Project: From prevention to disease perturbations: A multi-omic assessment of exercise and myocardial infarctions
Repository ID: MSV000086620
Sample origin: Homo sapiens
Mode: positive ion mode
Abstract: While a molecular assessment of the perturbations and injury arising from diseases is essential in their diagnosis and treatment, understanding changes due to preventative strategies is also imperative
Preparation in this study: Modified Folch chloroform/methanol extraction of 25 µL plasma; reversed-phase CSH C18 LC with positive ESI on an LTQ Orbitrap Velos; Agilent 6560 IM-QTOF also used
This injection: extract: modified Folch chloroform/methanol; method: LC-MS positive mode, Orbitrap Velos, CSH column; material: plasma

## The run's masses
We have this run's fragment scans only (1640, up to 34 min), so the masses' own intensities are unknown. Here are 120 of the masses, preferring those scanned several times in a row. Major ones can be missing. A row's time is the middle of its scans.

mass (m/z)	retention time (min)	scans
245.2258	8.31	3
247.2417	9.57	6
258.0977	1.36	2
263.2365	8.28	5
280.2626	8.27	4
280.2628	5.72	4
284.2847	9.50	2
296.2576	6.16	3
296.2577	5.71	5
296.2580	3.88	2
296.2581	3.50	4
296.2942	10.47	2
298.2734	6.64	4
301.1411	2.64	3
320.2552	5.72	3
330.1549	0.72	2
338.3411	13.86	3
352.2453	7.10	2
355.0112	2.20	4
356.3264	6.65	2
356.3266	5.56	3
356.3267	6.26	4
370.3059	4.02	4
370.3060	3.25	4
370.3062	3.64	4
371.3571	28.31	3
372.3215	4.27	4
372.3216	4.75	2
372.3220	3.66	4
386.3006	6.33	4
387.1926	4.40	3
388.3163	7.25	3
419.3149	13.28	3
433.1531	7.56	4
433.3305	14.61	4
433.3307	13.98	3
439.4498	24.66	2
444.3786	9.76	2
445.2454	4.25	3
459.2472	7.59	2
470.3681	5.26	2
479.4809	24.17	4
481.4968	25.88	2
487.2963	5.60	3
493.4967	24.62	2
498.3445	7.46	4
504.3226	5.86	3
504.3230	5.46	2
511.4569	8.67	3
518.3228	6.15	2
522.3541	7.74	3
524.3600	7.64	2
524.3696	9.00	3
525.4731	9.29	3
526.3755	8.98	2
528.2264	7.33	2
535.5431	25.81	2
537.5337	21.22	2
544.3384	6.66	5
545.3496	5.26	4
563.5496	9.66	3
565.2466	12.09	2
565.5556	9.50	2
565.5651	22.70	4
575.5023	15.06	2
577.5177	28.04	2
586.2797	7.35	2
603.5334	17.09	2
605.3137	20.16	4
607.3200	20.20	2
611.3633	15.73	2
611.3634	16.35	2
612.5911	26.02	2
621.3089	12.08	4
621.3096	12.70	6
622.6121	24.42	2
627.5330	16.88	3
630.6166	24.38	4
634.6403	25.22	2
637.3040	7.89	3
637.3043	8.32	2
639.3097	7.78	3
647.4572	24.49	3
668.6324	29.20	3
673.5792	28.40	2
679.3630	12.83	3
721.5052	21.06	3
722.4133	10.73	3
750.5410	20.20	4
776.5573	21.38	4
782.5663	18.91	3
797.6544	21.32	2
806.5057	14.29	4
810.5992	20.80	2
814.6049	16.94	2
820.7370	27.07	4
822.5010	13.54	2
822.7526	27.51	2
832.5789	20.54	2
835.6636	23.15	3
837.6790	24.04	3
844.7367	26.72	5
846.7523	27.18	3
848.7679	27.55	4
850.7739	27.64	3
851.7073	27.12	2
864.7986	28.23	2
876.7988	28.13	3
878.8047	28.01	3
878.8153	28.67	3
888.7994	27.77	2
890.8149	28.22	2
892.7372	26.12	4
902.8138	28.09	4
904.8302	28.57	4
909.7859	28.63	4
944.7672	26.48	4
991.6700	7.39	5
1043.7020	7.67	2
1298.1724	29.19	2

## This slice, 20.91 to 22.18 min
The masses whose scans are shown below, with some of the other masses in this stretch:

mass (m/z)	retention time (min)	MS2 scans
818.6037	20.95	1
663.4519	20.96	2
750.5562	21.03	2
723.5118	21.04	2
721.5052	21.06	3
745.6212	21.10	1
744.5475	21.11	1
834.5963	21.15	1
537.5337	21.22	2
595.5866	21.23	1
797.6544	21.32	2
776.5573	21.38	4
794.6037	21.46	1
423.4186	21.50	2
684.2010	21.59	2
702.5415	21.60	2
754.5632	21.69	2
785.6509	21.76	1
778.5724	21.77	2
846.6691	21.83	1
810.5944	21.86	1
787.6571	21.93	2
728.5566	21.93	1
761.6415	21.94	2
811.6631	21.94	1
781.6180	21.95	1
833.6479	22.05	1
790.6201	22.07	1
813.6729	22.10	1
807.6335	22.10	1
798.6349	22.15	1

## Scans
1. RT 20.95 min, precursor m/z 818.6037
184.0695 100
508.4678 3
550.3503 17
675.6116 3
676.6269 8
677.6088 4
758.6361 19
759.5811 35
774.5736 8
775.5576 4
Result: Tentative composition C48H85NO7P+.

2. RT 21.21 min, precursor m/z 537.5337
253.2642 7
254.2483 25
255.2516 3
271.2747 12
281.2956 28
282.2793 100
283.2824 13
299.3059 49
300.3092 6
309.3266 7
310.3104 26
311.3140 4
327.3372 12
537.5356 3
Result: [M+H]+ of C34H68N2O2; a weak lead is N-[2-(hexadecanoylamino)ethyl]hexadecanamide, CCCCCCCCCCCCCCCC(=O)NCCNC(=O)CCCCCCCCCCCCCCC or something close to it. Confidence 0.56. Class: Fatty Acyls.
Assigned peaks: 537.5356 C34H69N2O2+ (precursor); 327.3372 C20H43N2O+; 310.3104 C20H40NO+; 309.3266 C20H41N2+; 299.3059 C18H39N2O+; 282.2793 C18H36NO+; 281.2956 C18H37N2+; 271.2747 C16H35N2O+; 254.2483 C16H32NO+; 253.2642 C16H33N2+

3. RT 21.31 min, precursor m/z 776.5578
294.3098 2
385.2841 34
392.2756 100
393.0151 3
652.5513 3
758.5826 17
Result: Tentative composition C45H79NO7P+.

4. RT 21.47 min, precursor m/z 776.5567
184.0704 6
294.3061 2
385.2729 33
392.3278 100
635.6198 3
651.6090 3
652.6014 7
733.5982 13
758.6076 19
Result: Ion C45H79NO7P+, likely [M+H]+ of C45H78NO7P; structure open. Confidence 0.82. Class: Glycerophospholipids.
Assigned peaks: 652.6014 C44H78NO2+; 392.3278 C21H47NO3P+; 385.2729 C25H37O3+

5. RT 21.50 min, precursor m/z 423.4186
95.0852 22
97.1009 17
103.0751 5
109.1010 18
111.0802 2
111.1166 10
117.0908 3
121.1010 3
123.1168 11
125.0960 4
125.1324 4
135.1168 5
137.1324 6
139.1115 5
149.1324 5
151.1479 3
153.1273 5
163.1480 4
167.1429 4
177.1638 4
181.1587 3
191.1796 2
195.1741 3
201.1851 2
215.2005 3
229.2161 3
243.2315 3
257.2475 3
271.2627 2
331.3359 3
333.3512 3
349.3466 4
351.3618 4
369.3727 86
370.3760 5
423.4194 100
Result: Formula candidates: C28H55O2+ 0.90. The first would be C28H54O2 as [M+H]+. Assuming C28H55O2+: fragments: 369.3727 C24H49O2+, 351.3618 C24H47O+, 349.3466 C24H45O+, 177.1638 C13H21+, 167.1429 C11H19O+, 163.1480 C12H19+, 153.1273 C10H17O+, 149.1324 C11H17+, 139.1115 C9H15O+, 137.1324 C10H17+, 135.1168 C10H15+, 125.1324 C9H17+, 125.0960 C8H13O+, 123.1168 C9H15+, 121.1010 C9H13+, 111.1166 C8H15+, 109.1010 C8H13+, 103.0751 C5H11O2+, 97.1009 C7H13+, 95.0852 C7H11+.

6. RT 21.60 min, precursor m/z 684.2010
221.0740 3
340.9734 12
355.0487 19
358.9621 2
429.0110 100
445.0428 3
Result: Likely siloxane background ion. This scan alone may not settle the call. Confidence 0.93.

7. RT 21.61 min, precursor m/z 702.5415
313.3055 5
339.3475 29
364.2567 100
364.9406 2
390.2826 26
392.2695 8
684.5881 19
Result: The ion is C39H77NO7P+. This scan alone may not settle the call. Some main peaks are unassigned, so the spectrum may be mixed.

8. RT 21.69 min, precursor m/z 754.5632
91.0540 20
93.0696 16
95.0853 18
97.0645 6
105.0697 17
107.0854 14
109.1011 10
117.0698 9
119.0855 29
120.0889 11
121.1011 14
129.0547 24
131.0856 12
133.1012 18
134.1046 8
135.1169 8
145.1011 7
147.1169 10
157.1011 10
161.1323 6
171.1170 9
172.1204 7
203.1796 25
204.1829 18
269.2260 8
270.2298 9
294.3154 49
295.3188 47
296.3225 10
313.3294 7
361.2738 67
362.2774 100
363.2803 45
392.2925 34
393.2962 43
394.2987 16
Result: Low-mass fragments fit 171.1170 C13H15+, 161.1323 C12H17+, 157.1011 C12H13+, 147.1169 C11H15+, 145.1011 C11H13+, 135.1169 C10H15+, 133.1012 C10H13+, 131.0856 C10H11+, 129.0547 C6H9O3+, 121.1011 C9H13+, 119.0855 C9H11+, 117.0698 C9H9+, 109.1011 C8H13+, 107.0854 C8H11+, 105.0697 C8H9+, 97.0645 C6H9O+, 95.0853 C7H11+, 93.0696 C7H9+, 91.0540 C7H7+.

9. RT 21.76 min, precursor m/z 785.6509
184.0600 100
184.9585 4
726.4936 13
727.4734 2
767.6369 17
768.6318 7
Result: Tentative composition C45H90N2O6P+.

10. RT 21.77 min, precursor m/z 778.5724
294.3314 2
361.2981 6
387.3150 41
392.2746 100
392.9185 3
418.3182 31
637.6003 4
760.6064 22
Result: Tentative composition C45H81NO7P+. This scan alone may not settle the call.

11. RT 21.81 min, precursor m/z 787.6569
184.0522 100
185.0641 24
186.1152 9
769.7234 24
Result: A weak lead: SM 40:2;O2, C45H89N2O6P, [M+H]+. The selected precursor is its M+2 isotope peak. Confidence 0.55.

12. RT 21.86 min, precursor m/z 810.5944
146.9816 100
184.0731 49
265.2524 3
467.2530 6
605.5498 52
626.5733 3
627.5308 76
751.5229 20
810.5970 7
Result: The ion is C44H86NNaO8P+. This scan alone may not settle the call. Confidence 0.92.
Assigned peaks: 810.5970 C44H86NNaO8P+ (precursor); 751.5229 C41H77NaO8P+; 627.5308 C39H72NaO4+; 605.5498 C39H73O4+; 467.2530 C23H41NaO6P+; 146.9816 C2H5NaO4P+

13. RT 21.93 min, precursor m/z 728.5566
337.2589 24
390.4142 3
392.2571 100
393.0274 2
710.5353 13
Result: A weak lead: PE O-36:3, C41H78NO7P, [M+H]+. This scan alone may not settle the call. Confidence 0.67.

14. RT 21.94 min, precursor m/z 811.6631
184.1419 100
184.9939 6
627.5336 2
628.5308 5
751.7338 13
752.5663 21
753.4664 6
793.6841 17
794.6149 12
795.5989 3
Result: Tentative composition C47H92N2O6P+. This scan alone may not settle the call. Some main peaks are unassigned, so the spectrum may be mixed.

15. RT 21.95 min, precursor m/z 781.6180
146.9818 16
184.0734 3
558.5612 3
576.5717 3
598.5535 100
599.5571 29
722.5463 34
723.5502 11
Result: Ion C43H87N2NaO6P+, likely [M+Na]+ of C43H87N2O6P; structure open. Confidence 0.90. Class: Sphingolipids.
Assigned peaks: 722.5463 C40H78NNaO6P+; 146.9818 C2H5NaO4P+

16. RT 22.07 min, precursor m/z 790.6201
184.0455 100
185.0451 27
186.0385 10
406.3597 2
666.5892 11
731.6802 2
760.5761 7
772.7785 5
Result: Tentative composition C44H87NO8P+. The selected precursor is its M+2 isotope peak.

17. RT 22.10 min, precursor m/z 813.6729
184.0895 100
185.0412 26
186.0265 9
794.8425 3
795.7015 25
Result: Tentative composition C47H92N2O6P+. The selected precursor is its M+2 isotope peak.

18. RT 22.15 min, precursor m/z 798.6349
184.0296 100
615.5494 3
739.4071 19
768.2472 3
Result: The ion is C46H89NO7P+. This scan alone may not settle the call.

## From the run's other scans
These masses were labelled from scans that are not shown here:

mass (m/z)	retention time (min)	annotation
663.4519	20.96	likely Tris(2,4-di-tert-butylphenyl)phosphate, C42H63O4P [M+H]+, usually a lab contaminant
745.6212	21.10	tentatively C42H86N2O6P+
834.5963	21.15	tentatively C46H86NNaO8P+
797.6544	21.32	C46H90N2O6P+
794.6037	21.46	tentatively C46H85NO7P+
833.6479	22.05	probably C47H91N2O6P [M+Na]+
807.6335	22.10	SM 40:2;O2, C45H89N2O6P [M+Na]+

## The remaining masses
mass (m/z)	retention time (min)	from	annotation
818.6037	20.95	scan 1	tentatively C48H85NO7P+
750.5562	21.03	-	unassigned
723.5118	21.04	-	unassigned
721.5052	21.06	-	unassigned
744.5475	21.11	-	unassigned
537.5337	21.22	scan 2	tentatively N-[2-(hexadecanoylamino)ethyl]hexadecanamide or an isomer, C34H68N2O2 [M+H]+, usually a lab contaminant
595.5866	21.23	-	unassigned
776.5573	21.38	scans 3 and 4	probably C45H78NO7P [M+H]+
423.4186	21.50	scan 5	unassigned
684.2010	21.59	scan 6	probably a siloxane background ion
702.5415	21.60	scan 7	probably C39H77NO7P+ (the spectrum may be mixed)
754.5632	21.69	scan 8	unassigned
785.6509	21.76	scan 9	tentatively C45H90N2O6P+
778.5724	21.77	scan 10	tentatively C45H81NO7P+
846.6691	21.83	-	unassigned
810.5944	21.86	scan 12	probably C44H86NNaO8P+
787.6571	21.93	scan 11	perhaps an isotope peak of C45H90N2O6P+
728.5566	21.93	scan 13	tentatively PE O-36:3, C41H78NO7P [M+H]+
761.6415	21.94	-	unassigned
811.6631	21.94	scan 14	tentatively C47H92N2O6P+ (the spectrum may be mixed)
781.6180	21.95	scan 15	probably C43H87N2O6P [M+Na]+
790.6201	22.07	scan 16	perhaps an isotope peak of C44H87NO8P+
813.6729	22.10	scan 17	perhaps an isotope peak of C47H92N2O6P+
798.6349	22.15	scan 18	probably C46H89NO7P+